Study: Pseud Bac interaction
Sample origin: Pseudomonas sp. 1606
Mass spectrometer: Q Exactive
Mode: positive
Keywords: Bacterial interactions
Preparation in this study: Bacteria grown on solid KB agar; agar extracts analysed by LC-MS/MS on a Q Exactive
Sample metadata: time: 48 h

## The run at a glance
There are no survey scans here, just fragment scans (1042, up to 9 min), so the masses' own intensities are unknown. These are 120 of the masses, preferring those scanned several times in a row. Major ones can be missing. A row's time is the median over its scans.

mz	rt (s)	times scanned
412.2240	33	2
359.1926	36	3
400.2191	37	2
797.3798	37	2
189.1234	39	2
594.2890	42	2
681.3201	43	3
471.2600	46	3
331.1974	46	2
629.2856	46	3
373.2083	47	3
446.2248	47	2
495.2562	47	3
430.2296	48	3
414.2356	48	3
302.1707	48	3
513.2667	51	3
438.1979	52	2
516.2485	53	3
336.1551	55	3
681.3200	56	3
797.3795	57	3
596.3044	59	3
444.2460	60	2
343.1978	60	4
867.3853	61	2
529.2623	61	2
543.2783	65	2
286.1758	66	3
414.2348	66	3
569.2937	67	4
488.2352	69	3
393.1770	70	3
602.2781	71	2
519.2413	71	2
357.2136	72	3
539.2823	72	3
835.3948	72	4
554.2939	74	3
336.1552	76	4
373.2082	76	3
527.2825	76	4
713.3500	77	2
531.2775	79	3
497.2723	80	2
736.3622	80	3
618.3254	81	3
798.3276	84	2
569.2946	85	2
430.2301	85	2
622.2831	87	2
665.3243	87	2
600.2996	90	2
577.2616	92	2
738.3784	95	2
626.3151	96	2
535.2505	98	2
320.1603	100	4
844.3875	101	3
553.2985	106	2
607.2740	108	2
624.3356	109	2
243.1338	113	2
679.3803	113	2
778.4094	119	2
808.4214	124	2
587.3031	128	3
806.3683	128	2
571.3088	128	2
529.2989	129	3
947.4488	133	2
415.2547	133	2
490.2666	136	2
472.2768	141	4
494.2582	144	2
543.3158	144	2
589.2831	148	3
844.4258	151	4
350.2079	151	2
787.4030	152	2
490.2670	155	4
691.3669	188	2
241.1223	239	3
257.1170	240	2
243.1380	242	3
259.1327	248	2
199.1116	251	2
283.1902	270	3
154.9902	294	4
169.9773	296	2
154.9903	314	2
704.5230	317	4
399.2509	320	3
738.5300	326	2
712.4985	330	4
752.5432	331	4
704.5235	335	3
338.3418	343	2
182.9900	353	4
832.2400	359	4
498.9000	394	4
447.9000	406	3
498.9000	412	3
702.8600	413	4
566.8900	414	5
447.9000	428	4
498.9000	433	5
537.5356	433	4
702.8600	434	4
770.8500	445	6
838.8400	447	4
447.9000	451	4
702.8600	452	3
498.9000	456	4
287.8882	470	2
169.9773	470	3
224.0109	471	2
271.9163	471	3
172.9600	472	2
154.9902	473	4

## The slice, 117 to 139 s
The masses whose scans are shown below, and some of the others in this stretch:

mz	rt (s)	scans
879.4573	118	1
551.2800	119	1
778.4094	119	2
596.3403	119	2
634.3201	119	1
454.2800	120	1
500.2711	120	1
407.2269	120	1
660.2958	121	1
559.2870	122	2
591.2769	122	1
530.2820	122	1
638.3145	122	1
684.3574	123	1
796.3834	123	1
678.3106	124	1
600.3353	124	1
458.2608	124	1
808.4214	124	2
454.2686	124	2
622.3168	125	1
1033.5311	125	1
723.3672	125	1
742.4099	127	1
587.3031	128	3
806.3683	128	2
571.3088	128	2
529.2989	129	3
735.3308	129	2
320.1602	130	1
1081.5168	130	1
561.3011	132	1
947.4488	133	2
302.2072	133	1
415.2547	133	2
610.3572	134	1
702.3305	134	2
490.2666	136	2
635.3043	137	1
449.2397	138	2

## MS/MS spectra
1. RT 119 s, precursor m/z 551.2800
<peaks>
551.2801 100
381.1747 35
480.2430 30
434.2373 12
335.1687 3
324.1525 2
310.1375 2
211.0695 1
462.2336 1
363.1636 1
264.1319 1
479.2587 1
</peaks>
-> Likely formula C23H40N6O8 ([M+Na]+, ion C23H40N6NaO8+). Confidence 0.83.
Peak formulas, by exact mass: m/z 310.1375 C12H21N3NaO5+; m/z 381.1747 C15H26N4NaO6+ loss of C8H14N2O2; m/z 434.2373 C19H33N5NaO5+ loss of C4H7NO3; m/z 480.2430 C20H35N5NaO7+ loss of C3H5NO; m/z 551.2801 precursor

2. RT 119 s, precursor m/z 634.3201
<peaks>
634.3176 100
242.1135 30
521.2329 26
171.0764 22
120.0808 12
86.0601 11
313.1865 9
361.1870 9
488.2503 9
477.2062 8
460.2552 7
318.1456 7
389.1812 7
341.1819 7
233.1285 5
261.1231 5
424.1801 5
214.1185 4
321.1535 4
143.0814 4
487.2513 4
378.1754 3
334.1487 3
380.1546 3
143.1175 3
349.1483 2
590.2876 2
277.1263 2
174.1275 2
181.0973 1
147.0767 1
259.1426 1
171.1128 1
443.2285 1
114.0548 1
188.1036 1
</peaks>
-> Ion formula probably C27H45N7NaO9+. Confidence 0.56.
Peak formulas, by exact mass: m/z 86.0601 C4H8NO+; m/z 114.0548 C5H8NO2+; m/z 120.0808 C8H10N+; m/z 143.0814 C6H11N2O2+; m/z 143.1175 C7H15N2O+; m/z 147.0767 C5H11N2O3+; m/z 171.0764 C7H11N2O3+; m/z 171.1128 C8H15N2O2+; m/z 174.1275 C12H16N+; m/z 181.0973 C9H13N2O2+; m/z 188.1036 C7H14N3O3+; m/z 214.1185 C9H16N3O3+; m/z 233.1285 C13H17N2O2+; m/z 259.1426 C13H20N2NaO2+; m/z 261.1231 C14H17N2O3+; m/z 380.1546 C14H23N5NaO6+; m/z 477.2062 C19H30N6NaO7+ loss of C8H15NO2; m/z 488.2503 C24H34N5O6+; m/z 521.2329 C21H34N6NaO8+ loss of C6H11NO; m/z 634.3176 precursor

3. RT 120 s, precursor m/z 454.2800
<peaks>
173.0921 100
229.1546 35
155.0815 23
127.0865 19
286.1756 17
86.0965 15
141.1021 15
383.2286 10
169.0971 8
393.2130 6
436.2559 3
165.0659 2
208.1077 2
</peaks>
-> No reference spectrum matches. Formula: undetermined. Small ions: 173.0921 C7H13N2O3+, 169.0971 C8H13N2O2+, 155.0815 C7H11N2O2+, 141.1021 C7H13N2O+, 127.0865 C6H11N2O+, 86.0965 C5H12N+. Commonly read as 86.0965 (leucine or isoleucine immonium), though other structures fit.

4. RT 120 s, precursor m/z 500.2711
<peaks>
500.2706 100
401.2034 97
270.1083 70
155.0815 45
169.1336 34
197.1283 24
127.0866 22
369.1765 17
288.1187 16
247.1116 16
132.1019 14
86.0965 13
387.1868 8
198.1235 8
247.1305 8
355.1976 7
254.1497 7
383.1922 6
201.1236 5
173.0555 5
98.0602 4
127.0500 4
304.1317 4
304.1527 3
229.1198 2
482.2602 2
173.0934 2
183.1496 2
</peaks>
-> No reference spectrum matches. Formula candidates: C22H38N5O8+, score 0.36. Small ions: 169.1336 C9H17N2O+, 155.0815 C7H11N2O2+, 132.1019 C6H14NO2+, 127.0866 C6H11N2O+, 86.0965 C5H12N+.

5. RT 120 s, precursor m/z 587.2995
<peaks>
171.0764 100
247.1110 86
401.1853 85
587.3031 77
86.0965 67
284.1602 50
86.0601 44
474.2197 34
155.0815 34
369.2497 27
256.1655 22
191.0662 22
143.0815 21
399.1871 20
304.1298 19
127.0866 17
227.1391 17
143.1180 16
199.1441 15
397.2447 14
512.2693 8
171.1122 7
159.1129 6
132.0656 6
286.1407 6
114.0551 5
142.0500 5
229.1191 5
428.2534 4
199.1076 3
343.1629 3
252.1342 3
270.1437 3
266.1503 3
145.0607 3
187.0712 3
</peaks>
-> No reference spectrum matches. Formula: undetermined. Small ions: 171.0764 C7H11N2O3+, 159.1129 C7H15N2O2+, 155.0815 C7H11N2O2+, 143.1180 C7H15N2O+, 143.0815 C6H11N2O2+, 132.0656 C5H10NO3+, 127.0866 C6H11N2O+, 114.0551 C5H8NO2+, 86.0965 C5H12N+, 86.0601 C4H8NO+. Commonly read as 86.0965 (leucine or isoleucine immonium), though other structures fit.

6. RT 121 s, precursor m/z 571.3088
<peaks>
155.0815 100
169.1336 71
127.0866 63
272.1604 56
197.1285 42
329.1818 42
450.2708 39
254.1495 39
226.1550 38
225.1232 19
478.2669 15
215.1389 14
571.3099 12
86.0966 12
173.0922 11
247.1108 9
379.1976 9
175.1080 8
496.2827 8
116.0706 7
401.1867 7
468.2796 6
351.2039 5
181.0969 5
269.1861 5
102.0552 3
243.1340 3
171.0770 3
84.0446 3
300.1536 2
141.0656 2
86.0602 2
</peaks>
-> Likely formula C25H42N6O9 ([M+H]+, ion C25H43N6O9+). Confidence 0.83. Likely class: Polypeptides.
Peak formulas, by exact mass: m/z 86.0966 C5H12N+; m/z 116.0706 C5H10NO2+; m/z 127.0866 C6H11N2O+; m/z 155.0815 C7H11N2O2+; m/z 169.1336 C9H17N2O+; m/z 173.0922 C7H13N2O3+; m/z 175.1080 C7H15N2O3+; m/z 181.0969 C9H13N2O2+; m/z 197.1285 C10H17N2O2+; m/z 215.1389 C10H19N2O3+; m/z 225.1232 C11H17N2O3+; m/z 226.1550 C11H20N3O2+; m/z 254.1495 C12H20N3O3+; m/z 269.1861 C14H25N2O3+; m/z 272.1604 C12H22N3O4+; m/z 478.2669 C23H36N5O6+ loss of C2H7NO3; m/z 571.3099 precursor

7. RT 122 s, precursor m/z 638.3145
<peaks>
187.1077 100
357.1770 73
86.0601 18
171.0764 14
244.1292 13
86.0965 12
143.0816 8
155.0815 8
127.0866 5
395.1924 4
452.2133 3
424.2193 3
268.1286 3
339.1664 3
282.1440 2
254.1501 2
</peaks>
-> Likely formula C28H43N7O10 ([M+H]+, ion C28H44N7O10+). Confidence 0.86.
Peak formulas, by exact mass: m/z 86.0601 C4H8NO+; m/z 86.0965 C5H12N+; m/z 127.0866 C6H11N2O+; m/z 143.0816 C6H11N2O2+; m/z 155.0815 C7H11N2O2+; m/z 171.0764 C7H11N2O3+; m/z 187.1077 C8H15N2O3+; m/z 244.1292 C10H18N3O4+; m/z 357.1770 C15H25N4O6+

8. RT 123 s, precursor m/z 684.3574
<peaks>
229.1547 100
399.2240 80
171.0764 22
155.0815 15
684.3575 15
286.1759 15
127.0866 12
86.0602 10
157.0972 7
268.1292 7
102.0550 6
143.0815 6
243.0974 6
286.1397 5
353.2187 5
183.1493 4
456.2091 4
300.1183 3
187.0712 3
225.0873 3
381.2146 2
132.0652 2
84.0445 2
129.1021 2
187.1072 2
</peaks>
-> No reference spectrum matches. Formula candidates: C30H50N7O11+, score 0.10. Small ions: 171.0764 C7H11N2O3+, 157.0972 C7H13N2O2+, 155.0815 C7H11N2O2+, 143.0815 C6H11N2O2+, 127.0866 C6H11N2O+, 102.0550 C4H8NO2+, 86.0602 C4H8NO+.

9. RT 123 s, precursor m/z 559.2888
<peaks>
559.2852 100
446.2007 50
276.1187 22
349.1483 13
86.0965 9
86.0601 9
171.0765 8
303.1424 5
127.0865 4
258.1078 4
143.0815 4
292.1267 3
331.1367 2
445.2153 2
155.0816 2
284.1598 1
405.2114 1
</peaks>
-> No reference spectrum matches. Formula: undetermined. Small ions: 171.0765 C7H11N2O3+, 143.0815 C6H11N2O2+, 127.0865 C6H11N2O+, 86.0965 C5H12N+, 86.0601 C4H8NO+. Commonly read as 86.0965 (leucine or isoleucine immonium), though other structures fit.

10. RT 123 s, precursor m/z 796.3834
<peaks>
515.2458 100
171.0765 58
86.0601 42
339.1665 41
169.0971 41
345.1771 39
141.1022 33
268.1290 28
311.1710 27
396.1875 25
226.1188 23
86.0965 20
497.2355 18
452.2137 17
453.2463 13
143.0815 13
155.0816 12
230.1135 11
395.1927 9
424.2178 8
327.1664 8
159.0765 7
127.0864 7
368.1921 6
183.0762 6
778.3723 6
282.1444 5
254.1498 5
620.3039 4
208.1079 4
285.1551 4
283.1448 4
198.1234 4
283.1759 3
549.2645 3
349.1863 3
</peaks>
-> Ion formula probably C34H54N9O13+. Confidence 0.67.
Peak formulas, by exact mass: m/z 86.0601 C4H8NO+; m/z 86.0965 C5H12N+; m/z 127.0864 C6H11N2O+; m/z 141.1022 C7H13N2O+; m/z 143.0815 C6H11N2O2+; m/z 155.0816 C7H11N2O2+; m/z 159.0765 C6H11N2O3+; m/z 169.0971 C8H13N2O2+; m/z 171.0765 C7H11N2O3+; m/z 183.0762 C8H11N2O3+; m/z 226.1188 C10H16N3O3+; m/z 230.1135 C9H16N3O4+; m/z 254.1498 C12H20N3O3+; m/z 268.1290 C12H18N3O4+; m/z 282.1444 C13H20N3O4+; m/z 327.1664 C14H23N4O5+; m/z 339.1665 C15H23N4O5+; m/z 345.1771 C14H25N4O6+; m/z 424.2178 C18H34NO10+; m/z 453.2463 C20H33N6O6+; m/z 778.3723 C34H52N9O12+ loss of H2O

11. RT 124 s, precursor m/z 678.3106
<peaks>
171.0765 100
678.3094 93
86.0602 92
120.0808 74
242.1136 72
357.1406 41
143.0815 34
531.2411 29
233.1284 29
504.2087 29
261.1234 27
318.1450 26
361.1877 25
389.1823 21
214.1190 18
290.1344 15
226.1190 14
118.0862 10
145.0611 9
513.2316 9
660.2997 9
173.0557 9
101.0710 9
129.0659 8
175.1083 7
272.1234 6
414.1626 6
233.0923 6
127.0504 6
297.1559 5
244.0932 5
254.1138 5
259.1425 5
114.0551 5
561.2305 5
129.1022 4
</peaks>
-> Likely formula C30H43N7O11 ([M+H]+, ion C30H44N7O11+). Confidence 0.89.
Peak formulas, by exact mass: m/z 86.0602 C4H8NO+; m/z 101.0710 C4H9N2O+; m/z 114.0551 C5H8NO2+; m/z 118.0862 C5H12NO2+; m/z 120.0808 C8H10N+; m/z 127.0504 C5H7N2O2+; m/z 129.0659 C5H9N2O2+; m/z 129.1022 C6H13N2O+; m/z 143.0815 C6H11N2O2+; m/z 145.0611 C5H9N2O3+; m/z 171.0765 C7H11N2O3+; m/z 173.0557 C6H9N2O4+; m/z 175.1083 C7H15N2O3+; m/z 214.1190 C9H16N3O3+; m/z 226.1190 C10H16N3O3+; m/z 233.0923 C12H13N2O3+; m/z 233.1284 C13H17N2O2+; m/z 242.1136 C10H16N3O4+; m/z 244.0932 C9H14N3O5+; m/z 254.1138 C11H16N3O4+; m/z 261.1234 C14H17N2O3+; m/z 272.1234 C11H18N3O5+; m/z 290.1344 C11H20N3O6+; m/z 297.1559 C13H21N4O4+; m/z 318.1450 C16H20N3O4+; m/z 361.1877 C18H25N4O4+; m/z 389.1823 C19H25N4O5+; m/z 414.1626 C16H24N5O8+; m/z 504.2087 C23H30N5O8+ loss of C7H14N2O3; m/z 531.2411 C21H35N6O10+ loss of C9H9NO; m/z 561.2305 C25H33N6O9+ loss of C5H11NO2; m/z 660.2997 C30H42N7O10+ loss of H2O; m/z 678.3094 precursor

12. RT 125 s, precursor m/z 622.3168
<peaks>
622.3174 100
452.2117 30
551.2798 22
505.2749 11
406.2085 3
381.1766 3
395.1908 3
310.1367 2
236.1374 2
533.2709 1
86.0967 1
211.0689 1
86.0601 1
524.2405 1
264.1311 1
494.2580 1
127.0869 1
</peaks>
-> Likely formula C26H45N7O9 ([M+Na]+, ion C26H45N7NaO9+). Another ion of the same compound would help confirm this. Confidence 0.87.
Peak formulas, by exact mass: m/z 236.1374 C10H19N3NaO2+; m/z 381.1766 C17H25N4O6+; m/z 395.1908 C16H28N4NaO6+; m/z 505.2749 C22H38N6NaO6+ loss of C4H7NO3; m/z 551.2798 C23H40N6NaO8+ loss of C3H5NO; m/z 622.3174 precursor

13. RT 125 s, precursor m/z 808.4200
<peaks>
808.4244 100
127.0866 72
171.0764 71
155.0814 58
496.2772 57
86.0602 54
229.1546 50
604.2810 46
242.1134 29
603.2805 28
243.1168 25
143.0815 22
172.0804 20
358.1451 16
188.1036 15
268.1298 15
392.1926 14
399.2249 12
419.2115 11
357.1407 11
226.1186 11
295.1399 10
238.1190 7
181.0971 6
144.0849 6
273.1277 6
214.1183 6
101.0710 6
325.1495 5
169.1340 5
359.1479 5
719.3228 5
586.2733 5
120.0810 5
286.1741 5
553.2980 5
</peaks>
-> Ion formula probably C36H58N9O12+. Confidence 0.76.
Peak formulas, by exact mass: m/z 86.0602 C4H8NO+; m/z 101.0710 C4H9N2O+; m/z 120.0810 C8H10N+; m/z 127.0866 C6H11N2O+; m/z 143.0815 C6H11N2O2+; m/z 155.0814 C7H11N2O2+; m/z 169.1340 C9H17N2O+; m/z 171.0764 C7H11N2O3+; m/z 181.0971 C9H13N2O2+; m/z 188.1036 C7H14N3O3+; m/z 214.1183 C9H16N3O3+; m/z 226.1186 C10H16N3O3+; m/z 229.1546 C11H21N2O3+; m/z 238.1190 C11H16N3O3+; m/z 242.1134 C10H16N3O4+; m/z 273.1277 C20H17O+; m/z 286.1741 C9H20N9O2+; m/z 325.1495 C13H25O9+; m/z 357.1407 C14H21N4O7+; m/z 808.4244 precursor

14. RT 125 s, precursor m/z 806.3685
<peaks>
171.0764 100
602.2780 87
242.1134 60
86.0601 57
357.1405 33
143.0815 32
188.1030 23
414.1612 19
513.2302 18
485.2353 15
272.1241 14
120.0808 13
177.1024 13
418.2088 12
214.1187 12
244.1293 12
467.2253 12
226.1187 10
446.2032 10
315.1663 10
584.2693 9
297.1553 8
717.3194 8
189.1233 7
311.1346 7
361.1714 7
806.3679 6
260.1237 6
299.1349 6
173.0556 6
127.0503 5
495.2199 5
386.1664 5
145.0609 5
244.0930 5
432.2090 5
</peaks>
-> Likely formula C35H51N9O13 ([M+H]+, ion C35H52N9O13+). Confidence 0.78.
Peak formulas, by exact mass: m/z 86.0601 C4H8NO+; m/z 120.0808 C8H10N+; m/z 127.0503 C5H7N2O2+; m/z 143.0815 C6H11N2O2+; m/z 145.0609 C5H9N2O3+; m/z 171.0764 C7H11N2O3+; m/z 173.0556 C6H9N2O4+; m/z 177.1024 C10H13N2O+; m/z 188.1030 C7H14N3O3+; m/z 189.1233 C8H17N2O3+; m/z 214.1187 C9H16N3O3+; m/z 226.1187 C10H16N3O3+; m/z 242.1134 C10H16N3O4+; m/z 244.0930 C9H14N3O5+; m/z 244.1293 C10H18N3O4+; m/z 260.1237 C10H18N3O5+; m/z 272.1241 C11H18N3O5+; m/z 299.1349 C12H19N4O5+; m/z 315.1663 C13H23N4O5+; m/z 602.2780 C24H40N7O11+; m/z 717.3194 C32H45N8O11+ loss of C3H7NO2; m/z 806.3679 precursor
Ranked candidates for C35H51N9O13 [M+H]+: CC(NC(=O)C(NC(=O)CNC(=O)C(CC(=O)O)NC(=O)C(C)NC(=O)CNC(=O)C1CC(O)CN1C(=O)C(Cc1ccccc1)NC(=O)CN)C(C)C)C(=O)O (in silico), p=14%; none of these, p=86%

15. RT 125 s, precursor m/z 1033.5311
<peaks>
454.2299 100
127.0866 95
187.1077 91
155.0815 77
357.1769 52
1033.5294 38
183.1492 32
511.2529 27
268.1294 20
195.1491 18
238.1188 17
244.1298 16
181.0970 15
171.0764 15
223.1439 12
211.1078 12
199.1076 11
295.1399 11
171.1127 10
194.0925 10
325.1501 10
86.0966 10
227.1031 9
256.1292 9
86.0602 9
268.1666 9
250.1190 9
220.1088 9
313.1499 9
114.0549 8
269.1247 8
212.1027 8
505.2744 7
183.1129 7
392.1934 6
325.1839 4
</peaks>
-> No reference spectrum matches. Formula: undetermined. Small ions: 171.1127 C8H15N2O2+, 171.0764 C7H11N2O3+, 155.0815 C7H11N2O2+, 127.0866 C6H11N2O+, 114.0549 C5H8NO2+, 86.0966 C5H12N+, 86.0602 C4H8NO+.

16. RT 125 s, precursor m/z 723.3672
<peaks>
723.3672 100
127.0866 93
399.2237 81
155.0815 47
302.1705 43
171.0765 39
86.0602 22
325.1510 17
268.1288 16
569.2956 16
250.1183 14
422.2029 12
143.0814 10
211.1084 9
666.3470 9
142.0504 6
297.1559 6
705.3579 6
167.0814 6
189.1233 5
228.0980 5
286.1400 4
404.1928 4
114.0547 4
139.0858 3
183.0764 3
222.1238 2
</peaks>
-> Likely formula C32H50N8O11 ([M+H]+, ion C32H51N8O11+). Confidence 0.78.
Peak formulas, by exact mass: m/z 86.0602 C4H8NO+; m/z 114.0547 C5H8NO2+; m/z 127.0866 C6H11N2O+; m/z 142.0504 C6H8NO3+; m/z 143.0814 C6H11N2O2+; m/z 155.0815 C7H11N2O2+; m/z 167.0814 C8H11N2O2+; m/z 171.0765 C7H11N2O3+; m/z 189.1233 C8H17N2O3+; m/z 211.1084 C10H15N2O3+; m/z 228.0980 C9H14N3O4+; m/z 250.1183 C12H16N3O3+; m/z 268.1288 C12H18N3O4+; m/z 286.1400 C12H20N3O5+; m/z 297.1559 C13H21N4O4+; m/z 302.1705 C13H24N3O5+; m/z 325.1510 C14H21N4O5+; m/z 666.3470 C30H48N7O10+ loss of C2H3NO; m/z 705.3579 C32H49N8O10+ loss of H2O; m/z 723.3672 precursor
Ranked candidates for C32H50N8O11 [M+H]+: CC(C)CC(NC(=O)CNC(=O)C1CC(O)CN1C(=O)C1CCCN1C(=O)CNC(=O)C1CC(O)CN1C(=O)C1CCCN1C(=O)CN)C(=O)O (in silico), p=13%; CCC(C)C(NC(=O)CNC(=O)C1CC(O)CN1C(=O)C1CCCN1C(=O)CNC(=O)C1CC(O)CN1C(=O)C1CCCN1C(=O)CN)C(=O)O (in silico), p=3%; none of these, p=84%

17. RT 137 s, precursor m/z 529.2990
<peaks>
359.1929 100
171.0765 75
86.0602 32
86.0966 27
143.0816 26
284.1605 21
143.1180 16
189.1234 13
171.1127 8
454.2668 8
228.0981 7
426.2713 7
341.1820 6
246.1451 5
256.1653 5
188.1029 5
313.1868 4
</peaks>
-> Likely formula C23H40N6O8 ([M+H]+, ion C23H41N6O8+). Confidence 0.98.
Peak formulas, by exact mass: m/z 86.0602 C4H8NO+; m/z 86.0966 C5H12N+; m/z 143.0816 C6H11N2O2+; m/z 143.1180 C7H15N2O+; m/z 171.0765 C7H11N2O3+; m/z 171.1127 C8H15N2O2+; m/z 188.1029 C7H14N3O3+; m/z 189.1234 C8H17N2O3+; m/z 228.0981 C9H14N3O4+; m/z 246.1451 C10H20N3O4+; m/z 256.1653 C12H22N3O3+; m/z 284.1605 C13H22N3O4+; m/z 341.1820 C15H25N4O5+ loss of C8H16N2O3; m/z 359.1929 C15H27N4O6+ loss of C8H14N2O2; m/z 426.2713 C20H36N5O5+ loss of C3H5NO3; m/z 454.2668 C21H36N5O6+ loss of C2H5NO2

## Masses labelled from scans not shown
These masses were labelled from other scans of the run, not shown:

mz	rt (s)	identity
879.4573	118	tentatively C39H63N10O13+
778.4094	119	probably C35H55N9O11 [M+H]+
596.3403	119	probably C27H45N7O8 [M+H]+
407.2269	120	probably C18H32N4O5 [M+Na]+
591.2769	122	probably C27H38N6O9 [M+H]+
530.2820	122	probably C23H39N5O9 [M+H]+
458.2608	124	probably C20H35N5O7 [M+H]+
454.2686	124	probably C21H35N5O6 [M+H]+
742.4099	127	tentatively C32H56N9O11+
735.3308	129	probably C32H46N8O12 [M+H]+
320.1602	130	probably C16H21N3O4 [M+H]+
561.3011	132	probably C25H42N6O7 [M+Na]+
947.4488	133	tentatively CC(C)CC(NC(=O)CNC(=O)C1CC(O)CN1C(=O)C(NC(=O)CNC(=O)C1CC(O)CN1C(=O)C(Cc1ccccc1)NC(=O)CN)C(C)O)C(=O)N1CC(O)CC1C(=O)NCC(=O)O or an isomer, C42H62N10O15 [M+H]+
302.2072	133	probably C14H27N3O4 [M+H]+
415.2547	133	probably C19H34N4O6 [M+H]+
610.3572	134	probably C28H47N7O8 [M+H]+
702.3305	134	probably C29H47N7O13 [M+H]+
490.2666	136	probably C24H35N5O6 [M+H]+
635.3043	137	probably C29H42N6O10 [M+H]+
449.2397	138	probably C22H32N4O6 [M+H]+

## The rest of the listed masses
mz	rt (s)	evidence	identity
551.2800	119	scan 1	probably C23H40N6O8 [M+Na]+
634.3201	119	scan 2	tentatively C27H45N7NaO9+
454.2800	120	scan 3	unknown
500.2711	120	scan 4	unknown
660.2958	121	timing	probably [M+Na]+ of the molecule that gives 638.3145 (C28H43N7O10)
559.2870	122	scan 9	unknown
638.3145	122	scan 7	probably C28H43N7O10 [M+H]+
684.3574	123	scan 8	unknown
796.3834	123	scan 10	tentatively C34H54N9O13+
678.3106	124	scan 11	probably C30H43N7O11 [M+H]+
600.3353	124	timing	probably [M+H]+ of the molecule that gives 622.3168 (C26H45N7O9)
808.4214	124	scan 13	tentatively C36H58N9O12+
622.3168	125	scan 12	probably C26H45N7O9 [M+Na]+
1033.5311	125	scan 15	unknown
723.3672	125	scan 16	probably C32H50N8O11 [M+H]+
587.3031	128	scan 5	unknown
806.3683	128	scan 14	probably C35H51N9O13 [M+H]+
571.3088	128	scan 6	probably C25H42N6O9 [M+H]+
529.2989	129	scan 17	probably C23H40N6O8 [M+H]+
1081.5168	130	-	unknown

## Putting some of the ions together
- At 122 s, 2 masses probably come from one molecule, C28H43N7O10: 638.3145 [M+H]+ and 660.2958 [M+Na]+.
- At 125 s, 2 masses probably come from one molecule, C26H45N7O9: 622.3168 [M+Na]+ and 600.3353 [M+H]+.